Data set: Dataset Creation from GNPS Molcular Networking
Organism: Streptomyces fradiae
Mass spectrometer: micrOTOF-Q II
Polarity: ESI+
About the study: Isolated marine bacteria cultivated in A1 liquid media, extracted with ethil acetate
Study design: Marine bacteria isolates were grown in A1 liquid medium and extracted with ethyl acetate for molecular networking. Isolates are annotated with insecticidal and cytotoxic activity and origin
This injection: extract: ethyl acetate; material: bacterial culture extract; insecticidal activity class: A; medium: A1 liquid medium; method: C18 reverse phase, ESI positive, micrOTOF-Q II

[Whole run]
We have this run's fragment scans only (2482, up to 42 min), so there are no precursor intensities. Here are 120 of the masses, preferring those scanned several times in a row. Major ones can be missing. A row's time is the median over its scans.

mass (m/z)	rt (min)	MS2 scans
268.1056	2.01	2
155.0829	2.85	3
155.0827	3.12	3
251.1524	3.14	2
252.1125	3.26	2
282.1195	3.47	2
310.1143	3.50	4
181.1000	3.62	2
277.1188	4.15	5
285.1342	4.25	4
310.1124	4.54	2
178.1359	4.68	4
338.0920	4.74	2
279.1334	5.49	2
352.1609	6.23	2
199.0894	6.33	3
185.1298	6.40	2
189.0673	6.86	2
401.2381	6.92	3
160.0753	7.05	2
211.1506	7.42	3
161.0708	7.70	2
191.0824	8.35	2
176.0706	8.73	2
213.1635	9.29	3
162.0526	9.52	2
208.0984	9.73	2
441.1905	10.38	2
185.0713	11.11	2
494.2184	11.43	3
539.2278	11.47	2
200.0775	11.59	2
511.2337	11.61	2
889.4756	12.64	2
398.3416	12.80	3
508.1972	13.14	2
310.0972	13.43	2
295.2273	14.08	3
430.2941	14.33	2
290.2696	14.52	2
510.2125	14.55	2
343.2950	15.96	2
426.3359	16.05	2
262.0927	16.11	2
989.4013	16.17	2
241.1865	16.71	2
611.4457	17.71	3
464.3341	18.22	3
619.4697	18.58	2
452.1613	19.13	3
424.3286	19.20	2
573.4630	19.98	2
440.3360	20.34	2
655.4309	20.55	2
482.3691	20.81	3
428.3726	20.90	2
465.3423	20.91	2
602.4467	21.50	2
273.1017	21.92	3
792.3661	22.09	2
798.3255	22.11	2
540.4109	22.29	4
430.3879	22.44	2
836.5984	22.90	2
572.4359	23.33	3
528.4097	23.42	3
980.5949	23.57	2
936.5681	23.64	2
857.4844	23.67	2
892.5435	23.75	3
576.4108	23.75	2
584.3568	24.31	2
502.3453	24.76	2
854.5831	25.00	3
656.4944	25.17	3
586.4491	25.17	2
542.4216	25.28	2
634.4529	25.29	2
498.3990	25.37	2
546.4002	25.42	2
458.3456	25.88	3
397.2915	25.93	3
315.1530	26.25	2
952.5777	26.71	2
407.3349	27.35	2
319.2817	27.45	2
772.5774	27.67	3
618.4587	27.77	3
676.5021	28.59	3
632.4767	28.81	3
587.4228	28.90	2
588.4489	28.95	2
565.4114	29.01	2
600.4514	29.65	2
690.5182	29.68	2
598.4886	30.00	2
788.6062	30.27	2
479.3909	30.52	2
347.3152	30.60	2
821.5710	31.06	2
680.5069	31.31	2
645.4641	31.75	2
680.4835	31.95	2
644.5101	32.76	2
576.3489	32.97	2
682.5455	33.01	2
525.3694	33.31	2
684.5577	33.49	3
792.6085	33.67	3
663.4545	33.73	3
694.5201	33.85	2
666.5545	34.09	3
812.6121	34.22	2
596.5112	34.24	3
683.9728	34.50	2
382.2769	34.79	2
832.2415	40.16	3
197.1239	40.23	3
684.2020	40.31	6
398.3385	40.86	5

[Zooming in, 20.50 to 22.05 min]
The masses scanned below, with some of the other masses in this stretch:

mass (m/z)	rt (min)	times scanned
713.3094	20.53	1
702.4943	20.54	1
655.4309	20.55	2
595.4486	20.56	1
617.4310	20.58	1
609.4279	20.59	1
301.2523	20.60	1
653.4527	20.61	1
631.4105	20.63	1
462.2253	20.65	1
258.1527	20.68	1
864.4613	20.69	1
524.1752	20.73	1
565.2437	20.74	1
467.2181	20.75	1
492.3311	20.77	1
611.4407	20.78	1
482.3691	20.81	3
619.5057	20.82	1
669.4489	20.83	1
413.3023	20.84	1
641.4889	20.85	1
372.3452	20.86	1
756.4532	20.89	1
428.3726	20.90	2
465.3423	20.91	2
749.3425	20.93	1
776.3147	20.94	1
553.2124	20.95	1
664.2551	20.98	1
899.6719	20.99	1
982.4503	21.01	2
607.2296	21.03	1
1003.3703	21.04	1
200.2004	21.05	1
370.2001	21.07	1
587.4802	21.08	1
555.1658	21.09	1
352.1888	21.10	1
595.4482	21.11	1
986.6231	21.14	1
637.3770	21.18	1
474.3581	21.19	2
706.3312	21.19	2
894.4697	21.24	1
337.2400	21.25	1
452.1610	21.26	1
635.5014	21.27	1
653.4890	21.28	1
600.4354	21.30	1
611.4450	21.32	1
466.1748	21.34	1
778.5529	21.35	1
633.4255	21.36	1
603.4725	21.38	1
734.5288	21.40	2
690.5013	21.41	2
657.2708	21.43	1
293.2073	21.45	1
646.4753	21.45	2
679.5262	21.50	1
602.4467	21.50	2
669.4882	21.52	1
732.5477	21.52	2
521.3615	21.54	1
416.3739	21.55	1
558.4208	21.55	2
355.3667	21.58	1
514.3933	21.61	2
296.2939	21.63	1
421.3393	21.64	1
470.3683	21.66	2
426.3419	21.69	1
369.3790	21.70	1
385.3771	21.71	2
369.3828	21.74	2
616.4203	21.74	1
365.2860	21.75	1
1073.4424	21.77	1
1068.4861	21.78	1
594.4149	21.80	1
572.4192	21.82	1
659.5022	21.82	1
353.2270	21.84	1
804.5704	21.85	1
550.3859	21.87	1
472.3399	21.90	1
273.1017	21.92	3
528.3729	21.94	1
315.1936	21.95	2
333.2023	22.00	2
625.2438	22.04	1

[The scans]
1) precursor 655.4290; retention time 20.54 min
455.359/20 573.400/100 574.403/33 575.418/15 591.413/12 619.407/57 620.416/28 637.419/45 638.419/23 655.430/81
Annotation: Losses from the precursor: H2O to 637.419, 2 H2O to 619.407, CH2O2 + H2O to 591.413. Candidate ion formulas, none certain: C38H59N2O7+, score 0.13.

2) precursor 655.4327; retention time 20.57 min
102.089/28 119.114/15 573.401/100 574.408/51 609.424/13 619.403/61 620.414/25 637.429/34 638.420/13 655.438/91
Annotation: Losses from the precursor: 2 H2O to 619.403, CH2O2 to 609.424. Candidate ion formulas, none certain: C38H59N2O7+, score 0.18.

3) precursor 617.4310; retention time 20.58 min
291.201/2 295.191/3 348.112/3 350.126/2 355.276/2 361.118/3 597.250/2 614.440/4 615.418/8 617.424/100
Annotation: Ion formula C37H58N2NaO4+; adduct and structure open. This ion alone may not settle the call.

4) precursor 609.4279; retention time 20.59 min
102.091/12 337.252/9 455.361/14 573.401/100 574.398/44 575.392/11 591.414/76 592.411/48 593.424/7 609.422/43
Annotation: Best ion formula, uncertain: C37H57N2O5+.
Annotated peaks: m/z 102.091 C5H12NO+; m/z 337.252 C24H33O+; m/z 573.401 C37H53N2O3+ (loss of 2 H2O); m/z 591.414 C37H55N2O4+ (loss of H2O); m/z 609.422 C37H57N2O5+ (precursor)

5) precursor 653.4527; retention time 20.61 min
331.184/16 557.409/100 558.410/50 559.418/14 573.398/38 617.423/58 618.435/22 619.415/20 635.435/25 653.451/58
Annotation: Losses from the precursor: H2O to 635.435, 2 H2O to 617.423.

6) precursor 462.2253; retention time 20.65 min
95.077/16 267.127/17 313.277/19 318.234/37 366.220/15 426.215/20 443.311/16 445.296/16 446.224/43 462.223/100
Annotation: Not annotated.

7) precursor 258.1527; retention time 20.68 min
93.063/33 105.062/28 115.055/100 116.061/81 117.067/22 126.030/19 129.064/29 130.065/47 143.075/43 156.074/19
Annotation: Candidate ion formulas, none certain: C13H24NO2S+, score 0.20.

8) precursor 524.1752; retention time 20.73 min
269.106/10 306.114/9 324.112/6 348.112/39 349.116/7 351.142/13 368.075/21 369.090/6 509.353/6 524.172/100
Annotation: Candidate ion formulas, none certain: C24H30NO12+, score 0.31; C28H30NO7S+, score 0.16.

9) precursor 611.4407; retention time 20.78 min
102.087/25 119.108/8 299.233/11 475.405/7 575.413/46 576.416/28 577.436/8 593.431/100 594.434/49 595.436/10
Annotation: Losses from the precursor: H2O to 593.431, 2 H2O to 575.413. By mass alone: 119.108 C6H15O2+. Candidate ion formulas, none certain: C32H59N4O7+, score 0.10.

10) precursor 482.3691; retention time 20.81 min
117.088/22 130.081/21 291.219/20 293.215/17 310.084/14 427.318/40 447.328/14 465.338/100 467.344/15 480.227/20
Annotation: Losses from the precursor: NH3 to 465.338, H2O + NH3 to 447.328. Candidate ion formulas, none certain: C28H52NO3S+, score 0.11.

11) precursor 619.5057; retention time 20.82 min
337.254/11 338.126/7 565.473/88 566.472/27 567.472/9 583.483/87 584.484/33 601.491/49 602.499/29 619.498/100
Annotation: Losses from the precursor: H2O to 601.491, 2 H2O to 583.483, 3 H2O to 565.473. Candidate ion formulas, none certain: C37H67N2O5+, score 0.69. Top candidate: [M+H]+ of C37H66N2O5. Under C37H67N2O5+: peaks explained: 601.491 C37H65N2O4+, 583.483 C37H63N2O3+, 566.472 C34H64NO5+, 337.254 C24H33O+.

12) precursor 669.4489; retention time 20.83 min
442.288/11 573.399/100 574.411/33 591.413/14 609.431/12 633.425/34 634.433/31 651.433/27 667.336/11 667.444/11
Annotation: Losses from the precursor: H2O to 651.433, 2 H2O to 633.425.

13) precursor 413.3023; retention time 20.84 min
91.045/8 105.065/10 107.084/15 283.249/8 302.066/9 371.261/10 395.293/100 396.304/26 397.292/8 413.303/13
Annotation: Best ion formula, uncertain: C27H41O3+. May be an in-source fragment.
Annotated peaks: m/z 107.084 C8H11+; m/z 395.293 C27H39O2+ (loss of H2O); m/z 413.303 C27H41O3+ (precursor)

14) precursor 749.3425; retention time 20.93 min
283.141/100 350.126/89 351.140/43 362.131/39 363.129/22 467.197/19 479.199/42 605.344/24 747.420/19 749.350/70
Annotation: Candidate ion formulas, none certain: C38H53O15+, score 0.11.

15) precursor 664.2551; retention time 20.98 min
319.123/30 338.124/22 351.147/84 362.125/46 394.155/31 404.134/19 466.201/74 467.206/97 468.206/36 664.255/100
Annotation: Candidate ion formulas, none certain: C39H38NO9+, score 0.12.

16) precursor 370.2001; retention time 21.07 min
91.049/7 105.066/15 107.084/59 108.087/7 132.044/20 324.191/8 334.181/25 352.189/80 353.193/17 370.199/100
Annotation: Best ion formula, uncertain: C22H28NO4+.
Annotated peaks: m/z 107.084 C8H11+; m/z 132.044 C8H6NO+; m/z 324.191 C21H26NO2+ (loss of CH2O2); m/z 334.181 C22H24NO2+ (loss of 2 H2O); m/z 352.189 C22H26NO3+ (loss of H2O); m/z 370.199 C22H28NO4+ (precursor)

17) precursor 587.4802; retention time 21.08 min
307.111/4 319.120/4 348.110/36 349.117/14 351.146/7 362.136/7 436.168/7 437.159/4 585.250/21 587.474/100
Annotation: No confident match or formula.

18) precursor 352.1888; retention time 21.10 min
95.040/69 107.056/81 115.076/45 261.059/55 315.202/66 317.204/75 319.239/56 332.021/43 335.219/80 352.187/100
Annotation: Best ion formula, uncertain: C22H26NO3+. This ion alone may not settle the call. Some main peaks are unassigned, so the spectrum may be mixed.

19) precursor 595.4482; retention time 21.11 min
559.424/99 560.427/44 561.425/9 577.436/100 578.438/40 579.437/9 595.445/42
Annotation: C37H59N2O4+; most likely C37H58N2O4 as [M+H]+. No structure assigned.
Possible structures for C37H58N2O4 [M+H]+ (probability): CC(CCC(=O)NCCCCCNC(=O)Cc1ccccc1)C1CCC2C3CCC4CC(O)CCC4(C)C3CC(O)C12C (in silico) (14%); none of these (86%)
Annotated peaks: m/z 559.424 C37H55N2O2+ (loss of 2 H2O); m/z 577.436 C37H57N2O3+ (loss of H2O); m/z 595.445 C37H59N2O4+ (precursor)

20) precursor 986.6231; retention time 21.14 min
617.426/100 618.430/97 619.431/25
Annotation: Best ion formula, uncertain: C55H88NO14+.
Possible structures for C55H87NO14 [M+H]+ (probability): Umirolimus, CCOCCOC1CCC(CC(C)C2CC(=O)C(C)C=C(C)C(O)C(OC)C(=O)C(C)CC(C)C=CC=CC=C(C)C(OC)CC3CCC(C)C(O)(O3)C(=O)C(=O)N3CCCCC3C(=O)O2)CC1OC (49%); none of these (51%)
Annotated peaks: m/z 617.426 C33H61O10+; m/z 618.430 C36H60NO7+

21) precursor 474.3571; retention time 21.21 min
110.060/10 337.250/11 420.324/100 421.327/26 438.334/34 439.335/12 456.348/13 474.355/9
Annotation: Ion formula C29H48NO4+; adduct and structure open. Class: Steroids and steroid derivatives.
Annotated peaks: m/z 110.060 C6H8NO+; m/z 420.324 C29H42NO+ (loss of 3 H2O); m/z 438.334 C29H44NO2+ (loss of 2 H2O); m/z 456.348 C29H46NO3+ (loss of H2O); m/z 474.355 C29H48NO4+ (precursor)

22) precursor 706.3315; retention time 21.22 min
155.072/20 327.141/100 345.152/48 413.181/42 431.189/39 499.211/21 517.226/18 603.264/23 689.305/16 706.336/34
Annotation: Losses from the precursor: NH3 to 689.305. Candidate ion formulas, none certain: C32H52NO16+, score 0.17; C38H48N3O10+, score 0.10.

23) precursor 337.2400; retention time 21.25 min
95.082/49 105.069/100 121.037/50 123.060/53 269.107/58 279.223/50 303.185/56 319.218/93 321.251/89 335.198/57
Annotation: Not annotated.

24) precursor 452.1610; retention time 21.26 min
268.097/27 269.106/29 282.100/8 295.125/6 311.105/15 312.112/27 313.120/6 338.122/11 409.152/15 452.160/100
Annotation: C27H22N3O4+; most likely C27H21N3O4 as [M+H]+. No structure assigned.
Possible structures for C27H21N3O4 [M+H]+ (probability): C=C1OC(n2c3ccccc3c3c4c(c5c6ccccc6[nH]c5c32)CNC4=O)CC1OC(C)=O (8%); CC(=O)C1(O)CC2OC1(C)n1c3ccccc3c3c4c(c5c6ccccc6n2c5c31)C(=O)NC4 (7%); none of these (85%)
Annotated peaks: m/z 268.097 C16H14NO3+ (loss of C11H8N2O); m/z 269.106 C19H13N2+ (loss of C8H9NO4); m/z 282.100 C19H12N3+ (loss of C8H10O4); m/z 295.125 C21H15N2+ (loss of C6H7NO4); m/z 312.112 C20H14N3O+ (loss of C7H8O3); m/z 409.152 C26H21N2O3+ (loss of HNCO); m/z 452.160 C27H22N3O4+ (precursor)

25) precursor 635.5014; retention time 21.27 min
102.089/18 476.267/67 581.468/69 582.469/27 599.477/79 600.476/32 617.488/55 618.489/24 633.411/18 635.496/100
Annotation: Losses from the precursor: H2O to 617.488, 2 H2O to 599.477, 3 H2O to 581.468.

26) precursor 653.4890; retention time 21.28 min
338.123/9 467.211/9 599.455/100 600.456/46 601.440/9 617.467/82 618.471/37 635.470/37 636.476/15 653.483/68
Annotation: Losses from the precursor: H2O to 635.470, 2 H2O to 617.467, 3 H2O to 599.455.

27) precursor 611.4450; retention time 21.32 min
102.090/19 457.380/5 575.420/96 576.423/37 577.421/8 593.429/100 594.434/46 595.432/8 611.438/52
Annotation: Best ion formula, uncertain: C37H59N2O5+.
Annotated peaks: m/z 102.090 C5H12NO+; m/z 575.420 C37H55N2O3+ (loss of 2 H2O); m/z 593.429 C37H57N2O4+ (loss of H2O); m/z 611.438 C37H59N2O5+ (precursor)

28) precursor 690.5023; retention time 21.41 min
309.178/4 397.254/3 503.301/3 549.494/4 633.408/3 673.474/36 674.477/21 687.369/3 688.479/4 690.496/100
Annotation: Losses from the precursor: NH3 to 673.474. Candidate ion formulas, none certain: C39H68N3O7+, score 0.31.

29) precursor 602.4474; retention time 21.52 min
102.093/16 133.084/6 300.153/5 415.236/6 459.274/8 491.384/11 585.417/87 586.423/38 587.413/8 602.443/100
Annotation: Losses from the precursor: NH3 to 585.417. Candidate ion formulas, none certain: C35H60N3O5+, score 0.16.

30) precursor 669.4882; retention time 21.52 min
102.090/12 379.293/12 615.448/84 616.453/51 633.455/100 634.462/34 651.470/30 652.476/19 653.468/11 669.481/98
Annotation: Losses from the precursor: H2O to 651.470, 3 H2O to 615.448.

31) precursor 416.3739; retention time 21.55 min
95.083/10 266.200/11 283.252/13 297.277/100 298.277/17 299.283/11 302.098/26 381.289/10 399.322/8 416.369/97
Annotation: Candidate ion formulas, none certain: C24H50NO4+, score 0.12.

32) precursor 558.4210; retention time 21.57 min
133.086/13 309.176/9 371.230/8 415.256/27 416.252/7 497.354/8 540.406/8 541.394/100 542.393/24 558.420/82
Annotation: Losses from the precursor: NH3 to 541.394. Candidate ion formulas, none certain: C33H56N3O4+, score 0.16.

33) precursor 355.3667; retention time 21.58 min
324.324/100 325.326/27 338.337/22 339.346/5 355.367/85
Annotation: C22H47N2O+; most likely C22H46N2O as [M+H]+. No structure assigned.
Annotated peaks: m/z 324.324 C21H42NO+ (loss of CH5N); m/z 338.337 C22H44NO+ (loss of NH3); m/z 355.367 C22H47N2O+ (precursor)

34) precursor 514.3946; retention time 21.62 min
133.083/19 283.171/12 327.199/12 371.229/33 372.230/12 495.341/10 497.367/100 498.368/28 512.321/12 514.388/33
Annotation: Losses from the precursor: NH3 to 497.367. Candidate ion formulas, none certain: C31H52N3O3+, score 0.22.

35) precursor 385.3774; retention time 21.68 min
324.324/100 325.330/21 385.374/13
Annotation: C23H49N2O2+; most likely C23H48N2O2 as [M+H]+. No structure assigned.
Possible structures for C23H48N2O2 [M+H]+ (probability): N,N-dimethyl-3-(octadecanoylamino)propan-1-amine oxide, CCCCCCCCCCCCCCCCCC(=O)NCCC[N+](C)(C)[O-] (49%); none of these (51%)
Annotated peaks: m/z 324.324 C21H42NO+ (loss of C2H7NO); m/z 385.374 C23H49N2O2+ (precursor)

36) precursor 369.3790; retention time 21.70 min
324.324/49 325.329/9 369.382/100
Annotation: [M+H]+ of C23H48N2O; probably Stearamidopropyl dimethylamine, CCCCCCCCCCCCCCCCCC(=O)NCCCN(C)C or a near isomer.
Annotated peaks: m/z 324.324 C21H42NO+ (loss of C2H7N); m/z 369.382 C23H49N2O+ (precursor)

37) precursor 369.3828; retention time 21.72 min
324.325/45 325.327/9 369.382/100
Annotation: [M+H]+ of C23H48N2O; probably Stearamidopropyl dimethylamine, CCCCCCCCCCCCCCCCCC(=O)NCCCN(C)C or a near isomer.
Annotated peaks: m/z 324.325 C21H42NO+ (loss of C2H7N); m/z 369.382 C23H49N2O+ (precursor)

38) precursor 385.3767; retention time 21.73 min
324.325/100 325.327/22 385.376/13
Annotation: C23H49N2O2+; most likely C23H48N2O2 as [M+H]+. No structure assigned.
Possible structures for C23H48N2O2 [M+H]+ (probability): N,N-dimethyl-3-(octadecanoylamino)propan-1-amine oxide, CCCCCCCCCCCCCCCCCC(=O)NCCC[N+](C)(C)[O-] (49%); none of these (51%)
Annotated peaks: m/z 324.325 C21H42NO+ (loss of C2H7NO); m/z 385.376 C23H49N2O2+ (precursor)

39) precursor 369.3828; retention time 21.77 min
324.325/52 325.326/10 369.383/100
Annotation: [M+H]+ of C23H48N2O; probably Stearamidopropyl dimethylamine, CCCCCCCCCCCCCCCCCC(=O)NCCCN(C)C or a near isomer. Class: Fatty Acyls.
Annotated peaks: m/z 324.325 C21H42NO+ (loss of C2H7N); m/z 369.383 C23H49N2O+ (precursor)

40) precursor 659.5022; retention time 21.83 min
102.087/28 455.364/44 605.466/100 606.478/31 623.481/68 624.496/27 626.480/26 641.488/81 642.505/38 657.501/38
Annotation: Losses from the precursor: H2O to 641.488, 2 H2O to 623.481, 3 H2O to 605.466.

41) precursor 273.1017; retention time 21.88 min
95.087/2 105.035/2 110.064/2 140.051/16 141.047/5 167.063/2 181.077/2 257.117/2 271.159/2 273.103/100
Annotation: By mass alone: 95.087 C7H11+. Candidate ion formulas, none certain: C10H17N4O3S+, score 0.09.

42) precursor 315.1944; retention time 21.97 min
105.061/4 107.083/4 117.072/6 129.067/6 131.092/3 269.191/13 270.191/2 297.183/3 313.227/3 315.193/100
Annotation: Best ion formula, uncertain: C20H27O3+.

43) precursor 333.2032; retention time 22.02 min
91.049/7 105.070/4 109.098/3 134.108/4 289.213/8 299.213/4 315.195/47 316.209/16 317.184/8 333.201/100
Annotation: Best ion formula, uncertain: C20H29O4+. This ion alone may not settle the call.
Annotated peaks: m/z 105.070 C8H9+; m/z 289.213 C19H29O2+ (loss of CO2); m/z 315.195 C20H27O3+ (loss of H2O); m/z 333.201 C20H29O4+ (precursor)

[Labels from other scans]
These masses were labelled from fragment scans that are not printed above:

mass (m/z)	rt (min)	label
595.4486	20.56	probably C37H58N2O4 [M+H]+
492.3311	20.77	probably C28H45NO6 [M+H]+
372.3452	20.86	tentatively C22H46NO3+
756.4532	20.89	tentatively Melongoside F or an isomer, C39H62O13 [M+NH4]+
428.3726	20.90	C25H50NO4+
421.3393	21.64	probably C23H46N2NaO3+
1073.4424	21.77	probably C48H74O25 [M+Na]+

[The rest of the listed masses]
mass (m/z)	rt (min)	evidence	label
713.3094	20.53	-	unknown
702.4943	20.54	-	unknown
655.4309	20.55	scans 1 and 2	unknown
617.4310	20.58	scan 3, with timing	probably [M+Na]+ of the molecule that gives 595.4486 (C37H58N2O4)
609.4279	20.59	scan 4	tentatively C37H57N2O5+
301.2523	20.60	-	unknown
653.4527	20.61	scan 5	unknown
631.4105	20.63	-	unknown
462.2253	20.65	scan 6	unknown
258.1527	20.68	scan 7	unknown
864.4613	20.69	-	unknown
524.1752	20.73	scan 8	unknown
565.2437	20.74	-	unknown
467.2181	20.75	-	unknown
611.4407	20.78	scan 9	unknown
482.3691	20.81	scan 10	unknown
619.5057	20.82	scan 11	unknown
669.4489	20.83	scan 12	unknown
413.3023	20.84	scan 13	tentatively C27H41O3+
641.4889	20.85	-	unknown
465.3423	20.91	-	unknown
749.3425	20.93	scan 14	unknown
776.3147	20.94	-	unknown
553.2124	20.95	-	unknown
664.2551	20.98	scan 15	unknown
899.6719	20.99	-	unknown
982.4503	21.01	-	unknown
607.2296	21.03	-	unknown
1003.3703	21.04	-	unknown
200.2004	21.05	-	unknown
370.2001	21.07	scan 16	tentatively C22H28NO4+
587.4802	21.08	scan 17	unknown
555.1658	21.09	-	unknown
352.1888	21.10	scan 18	tentatively C22H26NO3+ (the spectrum may be mixed)
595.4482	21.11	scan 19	probably C37H58N2O4 [M+H]+
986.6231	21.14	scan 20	tentatively C55H88NO14+
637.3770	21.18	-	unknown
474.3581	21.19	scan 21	C29H48NO4+
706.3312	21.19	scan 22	unknown
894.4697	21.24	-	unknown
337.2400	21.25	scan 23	unknown
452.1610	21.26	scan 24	probably C27H21N3O4 [M+H]+
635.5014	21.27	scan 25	unknown
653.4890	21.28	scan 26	unknown
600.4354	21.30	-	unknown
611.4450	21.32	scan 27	tentatively C37H59N2O5+
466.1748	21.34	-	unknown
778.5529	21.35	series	probably an ethoxylated polymer, in a series 44.026 Da apart in neutral mass
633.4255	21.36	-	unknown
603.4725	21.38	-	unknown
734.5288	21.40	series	probably an ethoxylated polymer, in a series 44.026 Da apart in neutral mass
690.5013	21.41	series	probably an ethoxylated polymer, in a series 44.026 Da apart in neutral mass
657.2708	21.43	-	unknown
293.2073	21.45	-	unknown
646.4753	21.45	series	probably an ethoxylated polymer, in a series 44.026 Da apart in neutral mass
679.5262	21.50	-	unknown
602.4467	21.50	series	probably an ethoxylated polymer, in a series 44.026 Da apart in neutral mass
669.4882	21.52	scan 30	unknown
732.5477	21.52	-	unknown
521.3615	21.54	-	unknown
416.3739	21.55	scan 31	unknown
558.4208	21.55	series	probably an ethoxylated polymer, in a series 44.026 Da apart in neutral mass
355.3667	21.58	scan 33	probably C22H46N2O [M+H]+
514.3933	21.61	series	probably an ethoxylated polymer, in a series 44.026 Da apart in neutral mass
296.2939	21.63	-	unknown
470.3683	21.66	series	probably an ethoxylated polymer, in a series 44.026 Da apart in neutral mass
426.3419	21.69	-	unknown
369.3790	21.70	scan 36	likely Stearamidopropyl dimethylamine or an isomer, C23H48N2O [M+H]+, usually a lab contaminant
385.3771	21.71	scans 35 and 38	probably C23H48N2O2 [M+H]+
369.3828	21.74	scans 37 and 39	likely Stearamidopropyl dimethylamine or an isomer, C23H48N2O [M+H]+, usually a lab contaminant
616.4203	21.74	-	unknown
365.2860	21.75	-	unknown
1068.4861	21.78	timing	probably [M+NH4]+ of the molecule that gives 1073.4424 (C48H74O25)
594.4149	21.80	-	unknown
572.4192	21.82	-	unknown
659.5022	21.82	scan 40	unknown
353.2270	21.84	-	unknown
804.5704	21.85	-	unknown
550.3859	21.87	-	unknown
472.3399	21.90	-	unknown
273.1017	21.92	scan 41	unknown
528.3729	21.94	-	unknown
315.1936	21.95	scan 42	tentatively C20H27O3+
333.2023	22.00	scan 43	tentatively C20H29O4+
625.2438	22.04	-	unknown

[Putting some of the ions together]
- At 20.56 min, 2 masses probably come from one molecule, C37H58N2O4: 595.4486 [M+H]+ and 617.4310 [M+Na]+.
- At 21.77 min, 2 masses probably come from one molecule, C48H74O25: 1073.4424 [M+Na]+ and 1068.4861 [M+NH4]+.